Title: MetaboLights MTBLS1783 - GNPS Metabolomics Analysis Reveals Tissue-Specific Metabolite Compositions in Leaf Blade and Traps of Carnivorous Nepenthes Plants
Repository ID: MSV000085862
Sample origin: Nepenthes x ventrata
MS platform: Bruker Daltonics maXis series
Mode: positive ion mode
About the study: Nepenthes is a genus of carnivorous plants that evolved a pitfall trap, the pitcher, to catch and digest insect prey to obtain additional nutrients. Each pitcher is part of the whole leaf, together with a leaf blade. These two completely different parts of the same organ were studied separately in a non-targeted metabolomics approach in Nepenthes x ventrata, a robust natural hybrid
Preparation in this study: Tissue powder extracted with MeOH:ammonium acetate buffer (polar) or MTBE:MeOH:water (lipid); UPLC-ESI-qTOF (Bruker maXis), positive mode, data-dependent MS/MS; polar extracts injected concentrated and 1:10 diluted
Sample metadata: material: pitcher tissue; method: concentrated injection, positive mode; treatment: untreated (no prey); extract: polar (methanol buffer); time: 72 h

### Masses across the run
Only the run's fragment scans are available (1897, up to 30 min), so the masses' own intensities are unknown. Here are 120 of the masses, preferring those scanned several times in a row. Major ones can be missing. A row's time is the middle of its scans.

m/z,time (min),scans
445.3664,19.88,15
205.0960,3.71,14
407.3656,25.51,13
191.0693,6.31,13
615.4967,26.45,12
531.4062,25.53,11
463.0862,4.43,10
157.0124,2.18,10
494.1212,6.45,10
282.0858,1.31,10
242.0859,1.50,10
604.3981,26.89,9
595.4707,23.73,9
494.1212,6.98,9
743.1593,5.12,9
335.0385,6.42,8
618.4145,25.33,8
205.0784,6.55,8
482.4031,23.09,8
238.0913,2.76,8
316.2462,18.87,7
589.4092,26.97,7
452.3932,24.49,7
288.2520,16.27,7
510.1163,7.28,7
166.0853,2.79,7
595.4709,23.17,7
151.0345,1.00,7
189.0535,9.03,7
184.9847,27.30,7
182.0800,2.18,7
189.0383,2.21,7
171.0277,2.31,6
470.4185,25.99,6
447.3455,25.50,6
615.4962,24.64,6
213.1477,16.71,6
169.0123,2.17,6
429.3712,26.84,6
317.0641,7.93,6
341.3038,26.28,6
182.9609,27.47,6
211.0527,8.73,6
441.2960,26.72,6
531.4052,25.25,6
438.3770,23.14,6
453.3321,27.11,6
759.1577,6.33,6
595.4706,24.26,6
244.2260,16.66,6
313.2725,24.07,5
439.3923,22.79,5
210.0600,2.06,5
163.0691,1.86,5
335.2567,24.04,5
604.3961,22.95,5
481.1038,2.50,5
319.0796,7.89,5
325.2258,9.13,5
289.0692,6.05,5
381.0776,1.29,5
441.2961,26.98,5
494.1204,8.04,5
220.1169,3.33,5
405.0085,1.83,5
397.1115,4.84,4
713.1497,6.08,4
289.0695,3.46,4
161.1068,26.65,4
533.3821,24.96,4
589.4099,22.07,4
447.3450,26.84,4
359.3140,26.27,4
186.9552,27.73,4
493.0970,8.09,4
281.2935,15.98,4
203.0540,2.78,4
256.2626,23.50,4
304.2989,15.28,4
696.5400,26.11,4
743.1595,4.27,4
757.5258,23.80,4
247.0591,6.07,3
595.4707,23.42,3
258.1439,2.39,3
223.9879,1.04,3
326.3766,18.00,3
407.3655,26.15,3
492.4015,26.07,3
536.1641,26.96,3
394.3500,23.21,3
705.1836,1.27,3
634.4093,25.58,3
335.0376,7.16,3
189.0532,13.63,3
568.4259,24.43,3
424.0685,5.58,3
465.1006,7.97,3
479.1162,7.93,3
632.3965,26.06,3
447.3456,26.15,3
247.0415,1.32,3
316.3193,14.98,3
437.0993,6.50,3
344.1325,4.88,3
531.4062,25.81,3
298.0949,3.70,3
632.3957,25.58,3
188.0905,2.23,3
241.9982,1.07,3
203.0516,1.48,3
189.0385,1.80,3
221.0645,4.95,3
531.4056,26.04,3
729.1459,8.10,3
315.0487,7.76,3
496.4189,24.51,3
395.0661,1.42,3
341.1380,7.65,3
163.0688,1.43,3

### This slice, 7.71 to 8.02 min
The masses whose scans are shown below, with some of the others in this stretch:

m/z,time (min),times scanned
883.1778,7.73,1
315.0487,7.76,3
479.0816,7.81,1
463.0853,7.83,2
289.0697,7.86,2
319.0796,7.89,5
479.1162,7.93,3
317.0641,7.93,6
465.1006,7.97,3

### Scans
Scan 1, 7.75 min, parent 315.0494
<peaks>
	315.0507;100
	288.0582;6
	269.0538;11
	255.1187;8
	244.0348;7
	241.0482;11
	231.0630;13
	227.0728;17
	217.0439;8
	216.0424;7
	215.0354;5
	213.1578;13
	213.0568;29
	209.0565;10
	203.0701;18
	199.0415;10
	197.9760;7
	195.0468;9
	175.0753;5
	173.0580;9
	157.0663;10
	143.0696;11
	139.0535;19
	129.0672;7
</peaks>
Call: Best ion formula, uncertain: C16H11O7+.

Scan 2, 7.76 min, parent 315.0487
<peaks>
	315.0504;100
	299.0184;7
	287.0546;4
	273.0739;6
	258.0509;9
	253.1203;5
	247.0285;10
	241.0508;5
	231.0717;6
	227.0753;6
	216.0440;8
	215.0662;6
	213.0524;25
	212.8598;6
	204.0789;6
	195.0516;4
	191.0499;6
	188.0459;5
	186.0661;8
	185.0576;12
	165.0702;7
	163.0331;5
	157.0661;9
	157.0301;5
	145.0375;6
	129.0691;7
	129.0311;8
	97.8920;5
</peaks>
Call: Ion formula C16H11O7+; adduct and structure open.

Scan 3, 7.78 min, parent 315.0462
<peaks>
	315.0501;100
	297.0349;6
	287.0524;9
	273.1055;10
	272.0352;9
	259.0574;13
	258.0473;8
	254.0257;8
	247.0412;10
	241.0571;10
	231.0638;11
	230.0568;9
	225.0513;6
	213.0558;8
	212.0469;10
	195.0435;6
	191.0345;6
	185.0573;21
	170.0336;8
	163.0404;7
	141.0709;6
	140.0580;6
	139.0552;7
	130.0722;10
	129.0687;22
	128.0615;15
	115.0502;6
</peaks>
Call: Best ion formula, uncertain: C16H11O7+. This scan alone may not settle the call.

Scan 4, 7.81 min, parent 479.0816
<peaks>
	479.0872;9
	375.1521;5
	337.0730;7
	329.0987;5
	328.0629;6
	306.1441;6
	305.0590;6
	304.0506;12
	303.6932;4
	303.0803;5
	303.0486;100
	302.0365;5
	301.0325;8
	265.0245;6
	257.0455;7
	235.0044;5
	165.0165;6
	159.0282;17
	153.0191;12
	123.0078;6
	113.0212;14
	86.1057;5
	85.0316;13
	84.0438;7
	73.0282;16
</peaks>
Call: Tentatively Quercetin-3-O-glucuronide, O=C(O)C1OC(Oc2c(-c3ccc(O)c(O)c3)oc3cc(O)cc(O)c3c2=O)C(O)C(O)C1O or a related isomer (C21H18O13, [M+H]+). (p = 0.62). Likely class: Flavonoids. This scan alone may not settle the call.
Possible structures for C21H18O13 [M+H]+ (probability): 23% Quercetin-3-O-glucuronide, O=C(O)C1OC(Oc2c(-c3ccc(O)c(O)c3)oc3cc(O)cc(O)c3c2=O)C(O)C(O)C1O; 3% quercetin-3'-glucuronide, O=C(O)C1OC(Oc2cc(-c3oc4cc(O)cc(O)c4c(=O)c3O)ccc2O)C(O)C(O)C1O; 74% none of these
Peak assignments: 303.0486 C15H11O7+ (loss of C6H8O6); 301.0325 C15H9O7+ (loss of C6H10O6); 257.0455 C14H9O5+; 159.0282 C6H7O5+; 73.0282 C3H5O2+

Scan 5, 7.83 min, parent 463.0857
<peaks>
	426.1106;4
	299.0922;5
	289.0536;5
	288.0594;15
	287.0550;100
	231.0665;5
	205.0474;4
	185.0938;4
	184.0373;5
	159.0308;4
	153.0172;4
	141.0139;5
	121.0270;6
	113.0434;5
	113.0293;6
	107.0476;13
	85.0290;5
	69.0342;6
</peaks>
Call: C21H19O12+; most likely C21H18O12 as [M+H]+. No structure assigned. (p = 0.76). Likely class: Flavonoids. This scan alone may not settle the call.
Possible structures for C21H18O12 [M+H]+ (probability): 32% Scutellarein-7-glucuronide, O=C(O)C1OC(Oc2cc3oc(-c4ccc(O)cc4)cc(=O)c3c(O)c2O)C(O)C(O)C1O; 3% Kaempferol 3-glucuronide, O=C(O)C1OC(Oc2c(-c3ccc(O)cc3)oc3cc(O)cc(O)c3c2=O)C(O)C(O)C1O; 65% none of these
Peak assignments: 299.0922 C17H15O5+ (loss of C4H4O7); 289.0536 C11H13O9+ (loss of C10H6O3); 287.0550 C15H11O6+ (loss of C6H8O6); 153.0172 C7H5O4+; 85.0290 C4H5O2+; 69.0342 C4H5O+

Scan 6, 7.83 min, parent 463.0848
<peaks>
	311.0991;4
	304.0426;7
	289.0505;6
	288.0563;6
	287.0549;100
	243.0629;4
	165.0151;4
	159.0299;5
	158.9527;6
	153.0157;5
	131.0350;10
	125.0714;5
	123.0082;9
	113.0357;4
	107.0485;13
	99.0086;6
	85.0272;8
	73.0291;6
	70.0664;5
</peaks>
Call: C21H19O12+; most likely C21H18O12 as [M+H]+. No structure assigned. (p = 0.82). Likely class: Flavonoids.
Possible structures for C21H18O12 [M+H]+ (probability): 35% Scutellarein-7-glucuronide, O=C(O)C1OC(Oc2cc3oc(-c4ccc(O)cc4)cc(=O)c3c(O)c2O)C(O)C(O)C1O; 3% Kaempferol 3-glucuronide, O=C(O)C1OC(Oc2c(-c3ccc(O)cc3)oc3cc(O)cc(O)c3c2=O)C(O)C(O)C1O; 62% none of these
Peak assignments: 287.0549 C15H11O6+ (loss of C6H8O6); 107.0485 C7H7O+; 85.0272 C4H5O2+; 73.0291 C3H5O2+

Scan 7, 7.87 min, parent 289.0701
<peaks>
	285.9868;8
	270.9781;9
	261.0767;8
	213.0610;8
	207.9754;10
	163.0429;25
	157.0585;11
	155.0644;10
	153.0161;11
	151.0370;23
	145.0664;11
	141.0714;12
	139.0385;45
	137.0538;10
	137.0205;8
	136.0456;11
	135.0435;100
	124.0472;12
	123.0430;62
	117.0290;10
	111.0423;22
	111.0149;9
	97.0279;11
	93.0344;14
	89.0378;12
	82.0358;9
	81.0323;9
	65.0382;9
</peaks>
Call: C15H13O6+; most likely C15H12O6 as [M+H]+. No structure assigned. This scan alone may not settle the call. (p = 0.74).
Peak assignments: 261.0767 C14H13O5+ (loss of CO); 139.0385 C7H7O3+ (loss of C8H6O3); 135.0435 C8H7O2+ (loss of C7H6O4); 123.0430 C7H7O2+ (loss of C8H6O4); 97.0279 C5H5O2+ (loss of C10H8O4); 93.0344 C6H5O+ (loss of C9H8O5); 89.0378 C7H5+; 81.0323 C5H5O+; 65.0382 C5H5+

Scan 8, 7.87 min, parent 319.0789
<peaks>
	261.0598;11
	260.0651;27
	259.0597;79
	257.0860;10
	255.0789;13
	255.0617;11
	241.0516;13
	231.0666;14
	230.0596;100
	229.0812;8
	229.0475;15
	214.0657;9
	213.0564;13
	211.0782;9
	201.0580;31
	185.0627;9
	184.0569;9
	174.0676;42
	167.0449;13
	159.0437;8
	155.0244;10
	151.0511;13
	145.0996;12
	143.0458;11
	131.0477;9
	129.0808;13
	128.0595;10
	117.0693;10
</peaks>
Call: Ion formula C16H15O7+; adduct and structure open. This scan alone may not settle the call.

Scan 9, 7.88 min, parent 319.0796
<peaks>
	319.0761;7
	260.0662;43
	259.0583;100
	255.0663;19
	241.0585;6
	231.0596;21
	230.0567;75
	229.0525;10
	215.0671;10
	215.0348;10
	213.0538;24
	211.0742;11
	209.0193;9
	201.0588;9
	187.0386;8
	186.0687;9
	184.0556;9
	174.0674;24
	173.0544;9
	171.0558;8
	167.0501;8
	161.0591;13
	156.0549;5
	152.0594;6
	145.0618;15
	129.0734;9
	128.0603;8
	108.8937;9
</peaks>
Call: Tentatively COC(=O)C1c2c(oc3cc(CO)cc(O)c3c2=O)C=CC1O or a related isomer (C16H14O7, [M+H]+). (p = 0.56).
Possible structures for C16H14O7 [M+H]+ (probability): 35% COC(=O)C1c2c(oc3cc(CO)cc(O)c3c2=O)C=CC1O; 16% COC(=O)C1=C2C(=O)c3c(O)cc(CO)cc3OC2C(O)C=C1; 49% none of these
Peak assignments: 260.0662 C14H12O5+•; 259.0583 C14H11O5+ (loss of C2H4O2); 255.0663 C15H11O4+ (loss of CH2O2 + H2O); 230.0567 C13H10O4+•; 215.0348 C12H7O4+ (loss of C4H8O3); 213.0538 C13H9O3+ (loss of C3H6O4); 211.0742 C14H11O2+ (loss of C2H4O5); 187.0386 C11H7O3+ (loss of C5H8O4); 174.0674 C11H10O2+•; 161.0591 C10H9O2+ (loss of C6H6O5)

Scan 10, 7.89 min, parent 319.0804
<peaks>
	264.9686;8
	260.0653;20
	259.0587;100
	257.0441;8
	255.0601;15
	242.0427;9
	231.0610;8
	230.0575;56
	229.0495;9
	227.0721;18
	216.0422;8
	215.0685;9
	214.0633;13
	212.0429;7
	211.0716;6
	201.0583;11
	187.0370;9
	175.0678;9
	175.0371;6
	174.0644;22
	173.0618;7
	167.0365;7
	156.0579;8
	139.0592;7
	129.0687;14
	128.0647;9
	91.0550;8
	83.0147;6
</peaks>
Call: C16H15O7+; most likely C16H14O7 as [M+H]+. No structure assigned. (p = 0.83).
Peak assignments: 259.0587 C14H11O5+ (loss of C2H4O2); 257.0441 C14H9O5+ (loss of C2H6O2); 230.0575 C13H10O4+•; 229.0495 C13H9O4+ (loss of C3H6O3); 215.0685 C13H11O3+ (loss of C3H4O4); 214.0633 C13H10O3+•; 129.0687 C10H9+ (loss of C6H6O7); 91.0550 C7H7+

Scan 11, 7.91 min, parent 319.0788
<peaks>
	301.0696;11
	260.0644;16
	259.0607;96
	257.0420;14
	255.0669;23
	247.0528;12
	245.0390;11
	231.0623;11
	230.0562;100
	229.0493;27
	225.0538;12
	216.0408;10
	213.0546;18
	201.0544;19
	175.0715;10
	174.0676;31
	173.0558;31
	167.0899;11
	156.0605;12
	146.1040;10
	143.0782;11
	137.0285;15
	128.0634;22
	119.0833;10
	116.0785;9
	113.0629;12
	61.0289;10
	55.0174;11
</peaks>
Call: C16H15O7+; most likely C16H14O7 as [M+H]+. No structure assigned. (p = 0.77).
Peak assignments: 301.0696 C16H13O6+ (loss of H2O); 259.0607 C14H11O5+ (loss of C2H4O2); 230.0562 C13H10O4+•; 229.0493 C13H9O4+ (loss of C3H6O3); 225.0538 C14H9O3+ (loss of C2H6O4); 216.0408 C12H8O4+•; 213.0546 C13H9O3+ (loss of C3H6O4); 201.0544 C12H9O3+ (loss of C4H6O4); 174.0676 C11H10O2+•; 61.0289 C2H5O2+; 55.0174 C3H3O+

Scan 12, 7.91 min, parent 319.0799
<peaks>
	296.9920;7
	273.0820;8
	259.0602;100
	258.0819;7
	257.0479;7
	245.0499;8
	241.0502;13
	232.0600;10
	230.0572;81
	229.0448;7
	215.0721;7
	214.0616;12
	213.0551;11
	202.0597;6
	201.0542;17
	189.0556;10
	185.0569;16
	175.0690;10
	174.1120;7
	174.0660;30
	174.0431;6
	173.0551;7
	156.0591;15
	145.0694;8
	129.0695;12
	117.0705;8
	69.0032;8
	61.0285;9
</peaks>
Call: C16H15O7+; most likely C16H14O7 as [M+H]+. No structure assigned. (p = 0.83).
Peak assignments: 259.0602 C14H11O5+ (loss of C2H4O2); 241.0502 C14H9O4+ (loss of C2H6O3); 230.0572 C13H10O4+•; 214.0616 C13H10O3+•; 213.0551 C13H9O3+ (loss of C3H6O4); 201.0542 C12H9O3+ (loss of C4H6O4); 189.0556 C11H9O3+ (loss of C5H6O4); 129.0695 C10H9+ (loss of C6H6O7); 117.0705 C9H9+; 61.0285 C2H5O2+

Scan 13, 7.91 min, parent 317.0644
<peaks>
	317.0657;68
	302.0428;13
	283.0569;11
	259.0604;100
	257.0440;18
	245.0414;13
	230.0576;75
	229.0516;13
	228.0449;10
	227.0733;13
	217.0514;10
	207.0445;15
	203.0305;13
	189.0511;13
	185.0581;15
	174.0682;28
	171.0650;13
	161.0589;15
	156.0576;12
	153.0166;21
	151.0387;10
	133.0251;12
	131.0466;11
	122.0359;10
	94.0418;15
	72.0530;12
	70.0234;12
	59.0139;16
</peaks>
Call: Ion formula C16H13O7+; adduct and structure open. (p = 0.99).
Peak assignments: 317.0657 C16H13O7+ (precursor); 302.0428 C15H10O7+•; 259.0604 C14H11O5+ (loss of C2H2O2); 257.0440 C14H9O5+ (loss of C2H4O2); 230.0576 C13H10O4+•; 174.0682 C11H10O2+•; 161.0589 C10H9O2+ (loss of C6H4O5); 156.0576 C11H8O+•; 151.0387 C8H7O3+ (loss of C8H6O4); 94.0418 C6H6O+•

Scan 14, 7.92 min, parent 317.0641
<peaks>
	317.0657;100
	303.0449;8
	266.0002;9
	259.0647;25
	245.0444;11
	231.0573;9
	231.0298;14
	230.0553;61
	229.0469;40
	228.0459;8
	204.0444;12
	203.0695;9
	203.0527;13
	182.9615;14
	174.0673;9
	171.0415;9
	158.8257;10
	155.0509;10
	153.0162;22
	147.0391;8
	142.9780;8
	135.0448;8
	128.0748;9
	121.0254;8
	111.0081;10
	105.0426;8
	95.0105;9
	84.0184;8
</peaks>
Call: Best ion formula, uncertain: C16H13O7+.

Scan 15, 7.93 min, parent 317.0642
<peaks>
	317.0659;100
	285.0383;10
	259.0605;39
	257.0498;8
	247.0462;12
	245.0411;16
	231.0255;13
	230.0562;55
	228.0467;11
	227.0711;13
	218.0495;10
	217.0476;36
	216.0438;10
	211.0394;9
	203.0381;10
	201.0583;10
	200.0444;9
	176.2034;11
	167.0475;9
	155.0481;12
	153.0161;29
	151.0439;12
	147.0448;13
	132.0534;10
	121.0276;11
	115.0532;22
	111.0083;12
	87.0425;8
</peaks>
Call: Ion formula C16H13O7+; adduct and structure open.

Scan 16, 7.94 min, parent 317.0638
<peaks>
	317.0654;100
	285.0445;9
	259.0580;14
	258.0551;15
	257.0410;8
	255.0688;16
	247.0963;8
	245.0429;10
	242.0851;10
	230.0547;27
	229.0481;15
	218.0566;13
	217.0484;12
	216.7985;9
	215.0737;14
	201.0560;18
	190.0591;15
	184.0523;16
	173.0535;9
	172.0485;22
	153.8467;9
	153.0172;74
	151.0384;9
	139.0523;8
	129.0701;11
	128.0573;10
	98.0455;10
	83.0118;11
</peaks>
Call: Ion formula C16H13O7+; adduct and structure open.

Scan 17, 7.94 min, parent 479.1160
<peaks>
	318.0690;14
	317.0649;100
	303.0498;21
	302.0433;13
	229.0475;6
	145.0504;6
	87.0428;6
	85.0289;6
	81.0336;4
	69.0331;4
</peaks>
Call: C22H22O12, [M+H]+: Isorhamnetin-3-O-glucoside or an isomer (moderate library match). COc1cc(-c2oc3cc(O)cc(O)c3c(=O)c2OC2OC(CO)C(O)C(O)C2O)ccc1O Alternative with the same formula: COc1c(-c2ccc(O)c(OC3OC(CO)C(O)C(O)C3O)c2)oc2cc(O)cc(O)c2c1=O. Class: Phenylpropanoids and polyketides / Flavonoids.
Peak assignments: 317.0649 C16H13O7+ (loss of C6H10O5); 303.0498 C15H11O7+ (loss of C7H12O5); 302.0433 C15H10O7+•; 85.0289 C4H5O2+; 81.0336 C5H5O+; 69.0331 C4H5O+

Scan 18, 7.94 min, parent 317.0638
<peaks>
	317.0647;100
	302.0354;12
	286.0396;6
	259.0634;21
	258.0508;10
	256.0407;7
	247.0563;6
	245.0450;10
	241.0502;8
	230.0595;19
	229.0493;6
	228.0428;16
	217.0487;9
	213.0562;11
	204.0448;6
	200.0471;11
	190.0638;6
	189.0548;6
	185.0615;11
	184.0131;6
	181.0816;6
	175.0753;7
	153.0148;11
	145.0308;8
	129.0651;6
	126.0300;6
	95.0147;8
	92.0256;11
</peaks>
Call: Ion formula C16H13O7+; adduct and structure open.

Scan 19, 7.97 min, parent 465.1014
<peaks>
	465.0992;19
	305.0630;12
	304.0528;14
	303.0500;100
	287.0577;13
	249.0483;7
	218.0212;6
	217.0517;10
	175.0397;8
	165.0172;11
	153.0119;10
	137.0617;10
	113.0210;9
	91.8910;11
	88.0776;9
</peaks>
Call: Ion formula C21H21O12+; adduct and structure open. This scan alone may not settle the call. (p = 0.96).
Peak assignments: 465.0992 C21H21O12+ (precursor); 303.0500 C15H11O7+ (loss of C6H10O5); 175.0397 C10H7O3+; 165.0172 C8H5O4+

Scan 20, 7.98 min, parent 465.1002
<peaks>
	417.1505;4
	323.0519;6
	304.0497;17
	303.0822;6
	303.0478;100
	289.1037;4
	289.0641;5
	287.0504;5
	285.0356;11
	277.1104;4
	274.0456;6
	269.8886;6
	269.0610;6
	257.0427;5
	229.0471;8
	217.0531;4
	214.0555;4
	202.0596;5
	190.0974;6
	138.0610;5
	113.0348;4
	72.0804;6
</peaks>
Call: Ion formula C21H21O12+; adduct and structure open. (p = 0.98). Likely class: Flavonoids.
Peak assignments: 303.0478 C15H11O7+ (loss of C6H10O5); 257.0427 C14H9O5+

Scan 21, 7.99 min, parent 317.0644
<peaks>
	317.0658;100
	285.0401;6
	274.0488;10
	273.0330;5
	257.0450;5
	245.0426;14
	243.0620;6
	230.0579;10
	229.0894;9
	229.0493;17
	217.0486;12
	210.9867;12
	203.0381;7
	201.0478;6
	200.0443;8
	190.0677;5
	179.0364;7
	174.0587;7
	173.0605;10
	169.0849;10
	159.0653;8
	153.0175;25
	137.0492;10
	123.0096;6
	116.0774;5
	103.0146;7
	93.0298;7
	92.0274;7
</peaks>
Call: Ion formula C16H13O7+; adduct and structure open.

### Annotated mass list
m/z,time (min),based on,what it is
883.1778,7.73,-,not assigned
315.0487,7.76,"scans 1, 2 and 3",tentatively C16H11O7+
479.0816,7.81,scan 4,"tentatively Quercetin-3-O-glucuronide or an isomer, C21H18O13 [M+H]+"
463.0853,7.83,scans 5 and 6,probably C21H18O12 [M+H]+
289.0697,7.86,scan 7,probably C15H12O6 [M+H]+
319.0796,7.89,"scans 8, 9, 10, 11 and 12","tentatively COC(=O)C1c2c(oc3cc(CO)cc(O)c3c2=O)C=CC1O or an isomer, C16H14O7 [M+H]+"
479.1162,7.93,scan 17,"tentatively Isorhamnetin-3-O-glucoside or an isomer, C22H22O12 [M+H]+"
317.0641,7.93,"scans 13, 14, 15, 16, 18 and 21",C16H13O7+
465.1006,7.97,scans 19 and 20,probably C21H21O12+